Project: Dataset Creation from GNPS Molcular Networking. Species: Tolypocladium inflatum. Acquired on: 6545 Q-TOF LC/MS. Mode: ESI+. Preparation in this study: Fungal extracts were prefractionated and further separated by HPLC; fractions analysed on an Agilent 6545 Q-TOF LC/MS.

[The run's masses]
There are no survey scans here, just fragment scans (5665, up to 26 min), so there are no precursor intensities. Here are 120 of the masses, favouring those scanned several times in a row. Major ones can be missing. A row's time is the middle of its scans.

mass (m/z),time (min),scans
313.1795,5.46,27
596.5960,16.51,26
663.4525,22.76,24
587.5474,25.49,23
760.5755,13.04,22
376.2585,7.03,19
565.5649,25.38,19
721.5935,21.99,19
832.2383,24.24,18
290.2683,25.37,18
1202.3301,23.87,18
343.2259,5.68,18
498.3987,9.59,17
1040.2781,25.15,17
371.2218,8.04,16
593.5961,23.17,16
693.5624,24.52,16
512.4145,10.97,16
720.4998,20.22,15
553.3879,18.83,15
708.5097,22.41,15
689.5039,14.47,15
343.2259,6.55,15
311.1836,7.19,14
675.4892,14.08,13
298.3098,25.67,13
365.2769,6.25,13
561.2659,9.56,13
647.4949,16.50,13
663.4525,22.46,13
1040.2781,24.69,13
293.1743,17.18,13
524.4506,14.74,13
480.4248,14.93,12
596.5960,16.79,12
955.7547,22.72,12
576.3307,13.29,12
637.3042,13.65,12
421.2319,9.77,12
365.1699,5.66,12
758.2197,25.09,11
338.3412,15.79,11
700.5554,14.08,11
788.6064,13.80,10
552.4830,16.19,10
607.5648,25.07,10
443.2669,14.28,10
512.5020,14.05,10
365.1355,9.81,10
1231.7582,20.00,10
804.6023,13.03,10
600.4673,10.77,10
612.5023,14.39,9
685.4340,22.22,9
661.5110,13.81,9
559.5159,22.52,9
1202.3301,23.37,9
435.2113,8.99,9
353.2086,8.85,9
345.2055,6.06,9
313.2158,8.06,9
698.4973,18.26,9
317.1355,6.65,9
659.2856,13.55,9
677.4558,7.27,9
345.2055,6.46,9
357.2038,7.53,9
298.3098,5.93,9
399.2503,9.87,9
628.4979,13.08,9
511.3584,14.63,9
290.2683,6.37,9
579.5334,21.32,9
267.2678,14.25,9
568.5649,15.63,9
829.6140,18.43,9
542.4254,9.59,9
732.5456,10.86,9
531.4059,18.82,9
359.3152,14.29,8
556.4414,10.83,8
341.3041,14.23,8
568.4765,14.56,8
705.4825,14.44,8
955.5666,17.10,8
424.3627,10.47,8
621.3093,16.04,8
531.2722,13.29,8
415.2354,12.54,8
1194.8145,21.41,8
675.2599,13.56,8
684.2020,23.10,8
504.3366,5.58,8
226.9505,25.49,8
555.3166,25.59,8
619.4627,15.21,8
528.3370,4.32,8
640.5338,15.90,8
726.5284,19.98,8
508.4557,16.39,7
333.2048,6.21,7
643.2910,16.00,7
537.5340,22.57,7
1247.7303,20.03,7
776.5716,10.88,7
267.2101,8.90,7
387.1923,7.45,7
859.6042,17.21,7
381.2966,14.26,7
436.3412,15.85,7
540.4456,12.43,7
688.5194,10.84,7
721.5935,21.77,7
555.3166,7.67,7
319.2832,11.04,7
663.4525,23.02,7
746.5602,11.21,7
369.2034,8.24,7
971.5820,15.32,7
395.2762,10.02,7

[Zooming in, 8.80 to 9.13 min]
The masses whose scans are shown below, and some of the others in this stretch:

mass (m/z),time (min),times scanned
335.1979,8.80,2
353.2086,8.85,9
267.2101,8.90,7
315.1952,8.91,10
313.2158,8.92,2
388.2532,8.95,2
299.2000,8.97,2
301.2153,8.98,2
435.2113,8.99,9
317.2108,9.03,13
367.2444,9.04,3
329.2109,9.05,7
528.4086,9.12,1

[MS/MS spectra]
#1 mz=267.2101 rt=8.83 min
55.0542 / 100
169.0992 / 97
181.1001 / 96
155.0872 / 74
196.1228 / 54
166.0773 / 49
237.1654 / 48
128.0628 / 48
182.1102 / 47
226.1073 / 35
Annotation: Best ion formula, uncertain: C20H27+. Some main peaks are unassigned, so the spectrum may be mixed.

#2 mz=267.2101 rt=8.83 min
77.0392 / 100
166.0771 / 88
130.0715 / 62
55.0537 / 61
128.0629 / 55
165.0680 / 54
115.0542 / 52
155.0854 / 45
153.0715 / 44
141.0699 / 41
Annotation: Best ion formula, uncertain: C20H27+.

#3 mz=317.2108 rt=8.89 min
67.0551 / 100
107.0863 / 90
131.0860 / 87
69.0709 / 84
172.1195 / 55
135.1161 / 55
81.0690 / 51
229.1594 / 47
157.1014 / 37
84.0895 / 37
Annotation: C20H29O3+; most likely C20H28O3 as [M+H]+. No structure assigned.
Assigned peaks: 67.0551 C5H7+ | 81.0690 C6H9+ | 107.0863 C8H11+ | 131.0860 C10H11+ | 135.1161 C10H15+ | 157.1014 C12H13+ | 229.1594 C16H21O+ (C4H8O2 lost)
Chance of each structure for C20H28O3 [M+H]+: 5,6-epoxyretinoate, CC(C=CC12OC1(C)CCCC2(C)C)=CC=CC(C)=CC(=O)O 0.23 | not listed 0.77

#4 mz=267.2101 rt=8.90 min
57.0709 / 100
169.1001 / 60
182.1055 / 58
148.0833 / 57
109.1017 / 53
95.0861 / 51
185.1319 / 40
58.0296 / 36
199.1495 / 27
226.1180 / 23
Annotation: Best ion formula, uncertain: C20H27+. This scan alone may not settle the call.

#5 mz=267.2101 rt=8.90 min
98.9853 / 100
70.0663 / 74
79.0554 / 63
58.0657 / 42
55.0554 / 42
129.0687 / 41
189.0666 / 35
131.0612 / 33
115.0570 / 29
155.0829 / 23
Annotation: Fragments with one fitting formula: 58.0657 C3H8N+. Formula: undetermined. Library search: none.

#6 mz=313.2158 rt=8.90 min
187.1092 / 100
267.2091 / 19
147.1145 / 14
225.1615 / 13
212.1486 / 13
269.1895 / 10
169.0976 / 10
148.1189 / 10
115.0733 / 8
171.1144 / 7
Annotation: The ion is C21H29O2+. This scan alone may not settle the call. Some main peaks are unassigned, so the spectrum may be mixed.

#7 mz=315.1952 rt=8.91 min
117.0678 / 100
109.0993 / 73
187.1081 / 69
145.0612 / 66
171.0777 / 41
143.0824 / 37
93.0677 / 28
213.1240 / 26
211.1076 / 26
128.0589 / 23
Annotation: The ion is C20H27O3+. Some main peaks are unassigned, so the spectrum may be mixed.

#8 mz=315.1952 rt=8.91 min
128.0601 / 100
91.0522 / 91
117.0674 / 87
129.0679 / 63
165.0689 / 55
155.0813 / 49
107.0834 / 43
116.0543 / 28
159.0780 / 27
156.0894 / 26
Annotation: The ion is C20H27O3+. Some main peaks are unassigned, so the spectrum may be mixed.

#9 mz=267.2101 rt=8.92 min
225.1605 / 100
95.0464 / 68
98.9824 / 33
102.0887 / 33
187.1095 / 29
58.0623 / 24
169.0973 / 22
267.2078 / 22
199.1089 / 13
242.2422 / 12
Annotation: Best ion formula, uncertain: C20H27+. This scan alone may not settle the call. Some main peaks are unassigned, so the spectrum may be mixed.

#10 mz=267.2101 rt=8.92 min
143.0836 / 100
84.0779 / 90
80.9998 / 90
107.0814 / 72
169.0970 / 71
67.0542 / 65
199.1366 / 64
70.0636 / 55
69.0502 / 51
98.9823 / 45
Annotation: Fragments with one fitting formula: 107.0814 C3H11N2O2+, 67.0542 C5H7+. Formula: undetermined. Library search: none.

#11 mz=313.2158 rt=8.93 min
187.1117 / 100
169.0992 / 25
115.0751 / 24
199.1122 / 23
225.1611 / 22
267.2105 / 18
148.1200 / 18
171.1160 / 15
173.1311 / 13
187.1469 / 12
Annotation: C21H29O2+; most likely C21H28O2 as [M+H]+. No structure assigned.
Assigned peaks: 115.0751 C6H11O2+ | 171.1160 C13H15+ | 187.1117 C13H15O+ | 187.1469 C14H19+ | 199.1122 C14H15O+ | 267.2105 C20H27+ (CH2O2 lost)

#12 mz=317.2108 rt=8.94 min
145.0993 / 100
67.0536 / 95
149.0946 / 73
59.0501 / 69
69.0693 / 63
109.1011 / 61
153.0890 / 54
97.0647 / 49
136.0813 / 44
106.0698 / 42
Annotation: The ion is C20H29O3+.

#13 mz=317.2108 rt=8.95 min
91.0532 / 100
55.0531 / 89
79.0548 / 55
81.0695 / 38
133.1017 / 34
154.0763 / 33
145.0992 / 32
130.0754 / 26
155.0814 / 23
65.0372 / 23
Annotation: C20H29O3+; most likely C20H28O3 as [M+H]+. No structure assigned.
Assigned peaks: 55.0531 C4H7+ | 79.0548 C6H7+ | 81.0695 C6H9+ | 91.0532 C7H7+ | 133.1017 C10H13+
Chance of each structure for C20H32O5 [M+H-2H2O]+: PGI2, CCCCCC(O)C=CC1C(O)CC2OC(=CCCCC(=O)O)CC21 0.09 | Prostaglandin E2, CCCCCC(O)C=CC1C(O)CC(=O)C1CC=CCCCC(=O)O 0.04 | not listed 0.87

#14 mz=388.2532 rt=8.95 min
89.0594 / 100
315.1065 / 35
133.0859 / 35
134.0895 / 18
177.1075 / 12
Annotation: [M+NH4]+ of C16H34O9; best candidate, uncertain: Octaethylene glycol, OCCOCCOCCOCCOCCOCCOCCOCCO.
Assigned peaks: 89.0594 C4H9O2+ | 133.0859 C6H13O3+
Chance of each structure for C16H34O9 [M+NH4]+: Octaethylene glycol, OCCOCCOCCOCCOCCOCCOCCOCCO 0.65 | not listed 0.35

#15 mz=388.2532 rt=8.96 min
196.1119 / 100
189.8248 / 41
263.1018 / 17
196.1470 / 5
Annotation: Best ion formula, uncertain: C16H38NO9+. This scan alone may not settle the call.
Assigned peaks: 196.1119 C14H14N+

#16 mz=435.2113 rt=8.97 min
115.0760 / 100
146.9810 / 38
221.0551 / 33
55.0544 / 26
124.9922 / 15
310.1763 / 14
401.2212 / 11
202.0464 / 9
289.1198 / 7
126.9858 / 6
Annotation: C18H37NaO8P+; most likely C18H37O8P as [M+Na]+. No structure assigned. This scan alone may not settle the call.
Assigned peaks: 55.0544 C4H7+ | 115.0760 C6H11O2+ | 146.9810 C2H5NaO4P+ | 221.0551 C6H15NaO5P+
Chance of each structure for C18H37O8P [M+Na]+: bis(2-butoxyethyl) 2-(4-oxobutoxy)ethyl phosphate, CCCCOCCOP(=O)(OCCOCCCC)OCCOCCCC=O 0.10 | CCCCOCCOP(=O)(OCCOCCCC)OCCOC(=O)CCC (in silico) 0.07 | not listed 0.83

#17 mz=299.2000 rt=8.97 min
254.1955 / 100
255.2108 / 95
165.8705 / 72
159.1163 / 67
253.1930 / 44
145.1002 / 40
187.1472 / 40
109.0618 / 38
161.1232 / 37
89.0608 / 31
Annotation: The ion is C20H27O2+.

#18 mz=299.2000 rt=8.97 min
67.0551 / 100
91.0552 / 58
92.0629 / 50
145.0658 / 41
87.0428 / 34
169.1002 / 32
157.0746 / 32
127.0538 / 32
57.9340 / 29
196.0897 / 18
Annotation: Best ion formula, uncertain: C20H27O2+.
Assigned peaks: 67.0551 C5H7+ | 92.0629 C7H8+• | 127.0538 C10H7+ | 169.1002 C13H13+
Chance of each structure for C20H26O2 [M+H]+: Norethynodrel, C#CC1(O)CCC2C3CCC4=C(CCC(=O)C4)C3CCC21C 0.44 | not listed 0.56

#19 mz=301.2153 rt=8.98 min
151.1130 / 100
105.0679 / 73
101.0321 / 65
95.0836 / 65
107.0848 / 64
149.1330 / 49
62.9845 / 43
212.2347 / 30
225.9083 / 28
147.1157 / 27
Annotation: Best ion formula, uncertain: C20H29O2+. Some main peaks are unassigned, so the spectrum may be mixed.

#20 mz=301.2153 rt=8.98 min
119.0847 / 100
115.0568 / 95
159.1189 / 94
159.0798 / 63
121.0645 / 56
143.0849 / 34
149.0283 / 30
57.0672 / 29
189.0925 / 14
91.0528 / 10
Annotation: Best ion formula, uncertain: C20H29O2+.

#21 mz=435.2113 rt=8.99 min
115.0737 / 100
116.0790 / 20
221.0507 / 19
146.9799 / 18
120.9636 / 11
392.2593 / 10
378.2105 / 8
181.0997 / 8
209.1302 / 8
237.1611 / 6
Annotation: The ion is C18H37NaO8P+. This scan alone may not settle the call. Some main peaks are unassigned, so the spectrum may be mixed.

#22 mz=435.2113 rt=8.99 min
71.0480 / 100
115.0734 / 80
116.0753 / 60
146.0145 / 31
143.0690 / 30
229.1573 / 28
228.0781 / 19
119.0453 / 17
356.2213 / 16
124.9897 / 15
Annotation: The ion is C18H37NaO8P+. This scan alone may not settle the call.

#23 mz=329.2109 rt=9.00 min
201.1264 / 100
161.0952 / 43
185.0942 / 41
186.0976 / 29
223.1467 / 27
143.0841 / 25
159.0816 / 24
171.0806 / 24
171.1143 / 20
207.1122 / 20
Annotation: C21H29O3+; most likely C21H28O3 as [M+H]+. No structure assigned.
Assigned peaks: 161.0952 C11H13O+ | 171.0806 C12H11O+ | 201.1264 C14H17O+ | 223.1467 C17H19+
Chance of each structure for C21H28O3 [M+H]+: Cc1c(C(C)C)ccc2c1C(=O)CC1C(C)(C(=O)O)CCCC21C 0.13 | COC1=CC(=O)C2(C)c3ccc(O)c(C(C)C)c3CCC2C1(C)C 0.06 | not listed 0.81

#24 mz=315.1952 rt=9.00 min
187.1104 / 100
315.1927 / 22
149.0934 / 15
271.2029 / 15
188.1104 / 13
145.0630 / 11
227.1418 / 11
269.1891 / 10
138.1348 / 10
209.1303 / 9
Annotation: C20H27O3+; most likely C20H26O3 as [M+H]+. No structure assigned. This scan alone may not settle the call.
Assigned peaks: 187.1104 C13H15O+ | 227.1418 C16H19O+ (C4H8O2 lost) | 269.1891 C19H25O+ (CH2O2 lost) | 315.1927 C20H27O3+ (precursor)
Chance of each structure: CC(C)c1ccc2c(c1)C(=O)CC1C(C)(C(=O)O)CCCC21C as [M+H]+ 0.22 | CC(C)c1ccc2c(c1)C(=O)CC1C(C)(OC=O)CCCC21C as [M+H]+ 0.11 | 12-Oxograndiflorenic acid, C=C1CC23CCC4C(C)(C(=O)O)CCCC4(C)C2=CC(=O)C1C3 as [M+H]+ 0.04 | CC(C)c1ccc2c(c1)C(OO)CC1C(C)(C(=O)O)CCCC21C as [M+H-H2O]+ 0.03 | not listed 0.60

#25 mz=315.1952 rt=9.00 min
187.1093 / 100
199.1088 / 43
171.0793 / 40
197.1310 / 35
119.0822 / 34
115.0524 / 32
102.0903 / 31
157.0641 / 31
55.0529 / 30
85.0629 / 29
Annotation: The ion is C20H27O3+. Some main peaks are unassigned, so the spectrum may be mixed.

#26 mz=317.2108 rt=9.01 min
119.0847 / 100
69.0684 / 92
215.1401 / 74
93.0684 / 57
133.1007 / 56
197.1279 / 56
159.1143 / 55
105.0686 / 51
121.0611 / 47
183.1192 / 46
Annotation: C20H29O3+; most likely C20H28O3 as [M+H]+. No structure assigned. Some main peaks are unassigned, so the spectrum may be mixed.

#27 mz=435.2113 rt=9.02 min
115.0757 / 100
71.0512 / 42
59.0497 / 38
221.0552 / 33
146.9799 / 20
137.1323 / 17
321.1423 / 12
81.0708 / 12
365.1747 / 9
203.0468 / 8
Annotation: C18H37NaO8P+; most likely C18H37O8P as [M+Na]+. No structure assigned. Likely class: Organic phosphoric acids and derivatives. This scan alone may not settle the call.
Assigned peaks: 59.0497 C3H7O+ | 81.0708 C6H9+ | 115.0757 C6H11O2+ | 137.1323 C10H17+ | 221.0552 C6H15NaO5P+ | 321.1423 C12H27NaO6P+
Chance of each structure for C18H37O8P [M+Na]+: bis(2-butoxyethyl) 2-(4-oxobutoxy)ethyl phosphate, CCCCOCCOP(=O)(OCCOCCCC)OCCOCCCC=O 0.10 | CCCCOCCOP(=O)(OCCOCCCC)OCCOC(=O)CCC (in silico) 0.07 | not listed 0.83

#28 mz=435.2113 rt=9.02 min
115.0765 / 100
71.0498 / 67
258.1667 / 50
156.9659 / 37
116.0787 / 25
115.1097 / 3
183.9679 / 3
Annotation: The ion is C18H37NaO8P+. This scan alone may not settle the call.

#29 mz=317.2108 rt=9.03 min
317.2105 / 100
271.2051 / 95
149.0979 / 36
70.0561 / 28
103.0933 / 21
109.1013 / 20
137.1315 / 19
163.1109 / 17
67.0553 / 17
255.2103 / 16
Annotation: C20H29O3+; most likely C20H28O3 as [M+H]+. No structure assigned.
Assigned peaks: 109.1013 C8H13+ | 137.1315 C10H17+ | 163.1109 C11H15O+ | 255.2103 C19H27+ (CH2O3 lost) | 271.2051 C19H27O+ (CH2O2 lost) | 317.2105 C20H29O3+ (precursor)

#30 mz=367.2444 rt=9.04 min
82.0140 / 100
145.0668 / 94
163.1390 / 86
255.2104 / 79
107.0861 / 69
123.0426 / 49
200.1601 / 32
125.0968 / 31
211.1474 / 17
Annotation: Fragments with one fitting formula: 125.0968 C8H13O+, 107.0861 C8H11+. Formula: undetermined. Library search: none.

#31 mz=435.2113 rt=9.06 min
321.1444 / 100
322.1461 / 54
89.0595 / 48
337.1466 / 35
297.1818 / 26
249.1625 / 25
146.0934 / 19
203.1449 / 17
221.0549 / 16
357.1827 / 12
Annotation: C18H37NaO8P+; most likely C18H37O8P as [M+Na]+. No structure assigned. Likely class: Organic phosphoric acids and derivatives. This scan alone may not settle the call.
Assigned peaks: 89.0595 C4H9O2+ | 221.0549 C6H15NaO5P+ | 297.1818 C13H30O5P+ | 357.1827 C18H30O5P+
Chance of each structure for C18H37O8P [M+Na]+: bis(2-butoxyethyl) 2-(4-oxobutoxy)ethyl phosphate, CCCCOCCOP(=O)(OCCOCCCC)OCCOCCCC=O 0.10 | CCCCOCCOP(=O)(OCCOCCCC)OCCOC(=O)CCC (in silico) 0.07 | not listed 0.83

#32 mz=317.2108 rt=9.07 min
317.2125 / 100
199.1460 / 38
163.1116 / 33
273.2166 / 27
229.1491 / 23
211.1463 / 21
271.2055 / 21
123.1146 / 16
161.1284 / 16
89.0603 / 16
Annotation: C20H29O3+; most likely C20H28O3 as [M+H]+. No structure assigned.

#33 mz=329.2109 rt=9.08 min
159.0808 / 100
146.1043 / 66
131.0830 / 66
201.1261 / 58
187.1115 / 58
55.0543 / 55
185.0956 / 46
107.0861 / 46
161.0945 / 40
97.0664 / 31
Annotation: C21H29O3+; most likely C21H28O3 as [M+H]+. No structure assigned.

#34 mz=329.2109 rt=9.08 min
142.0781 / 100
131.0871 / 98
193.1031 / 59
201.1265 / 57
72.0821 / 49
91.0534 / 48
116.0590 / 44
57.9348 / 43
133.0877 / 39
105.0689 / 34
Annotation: C21H29O3+; most likely C21H28O3 as [M+H]+. No structure assigned. Some main peaks are unassigned, so the spectrum may be mixed.

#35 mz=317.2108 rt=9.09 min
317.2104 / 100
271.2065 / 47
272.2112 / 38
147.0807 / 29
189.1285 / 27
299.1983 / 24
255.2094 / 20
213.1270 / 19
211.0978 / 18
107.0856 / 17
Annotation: C20H29O3+; most likely C20H28O3 as [M+H]+. No structure assigned.
Assigned peaks: 107.0856 C8H11+ | 147.0807 C10H11O+ | 213.1270 C15H17O+ | 255.2094 C19H27+ (CH2O3 lost) | 271.2065 C19H27O+ (CH2O2 lost) | 299.1983 C20H27O2+ (H2O lost) | 317.2104 C20H29O3+ (precursor)
Chance of each structure: Pisiferic acid, CC(C)c1cc2c(cc1O)C1(C(=O)O)CCCC(C)(C)C1CC2 as [M+H]+ 0.14 | CC(C)C1(O)C=C2C(=O)CC3C(C)(C(=O)O)CCCC3(C)C2CC1 as [M+H-H2O]+ 0.13 | CC(C)C1=CCC2C(=CCC3C(C)(C(=O)O)CCCC23C)C1=O as [M+H]+ 0.10 | Abiesadine e, CC(C)C1=CCC2C(=C1)C(=O)CC1C(C)(C(=O)O)CCCC21C as [M+H]+ 0.03 | not listed 0.60

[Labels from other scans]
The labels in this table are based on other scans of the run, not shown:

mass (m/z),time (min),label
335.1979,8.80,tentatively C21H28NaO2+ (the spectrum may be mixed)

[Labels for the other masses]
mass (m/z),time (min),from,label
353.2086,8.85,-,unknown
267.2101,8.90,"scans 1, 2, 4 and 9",tentatively C20H27+ (the spectrum may be mixed)
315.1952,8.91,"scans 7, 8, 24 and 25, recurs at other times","probably C20H26O3 [M+H]+ (perhaps background, or a peak's tail)"
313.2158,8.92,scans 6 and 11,probably C21H28O2 [M+H]+
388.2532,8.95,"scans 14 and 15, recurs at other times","tentatively Octaethylene glycol, C16H34O9 [M+NH4]+, usually a lab contaminant (perhaps background, or a peak's tail)"
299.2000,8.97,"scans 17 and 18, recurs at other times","probably C20H27O2+ (perhaps background, or a peak's tail)"
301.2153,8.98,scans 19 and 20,tentatively C20H29O2+ (the spectrum may be mixed)
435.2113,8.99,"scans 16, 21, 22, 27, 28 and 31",probably C18H37O8P [M+Na]+
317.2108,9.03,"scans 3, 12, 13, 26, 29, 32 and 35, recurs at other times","probably C20H28O3 [M+H]+ (perhaps background, or a peak's tail)"
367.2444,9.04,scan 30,unknown
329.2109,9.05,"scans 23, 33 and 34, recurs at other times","probably C21H28O3 [M+H]+ (perhaps background, or a peak's tail)"
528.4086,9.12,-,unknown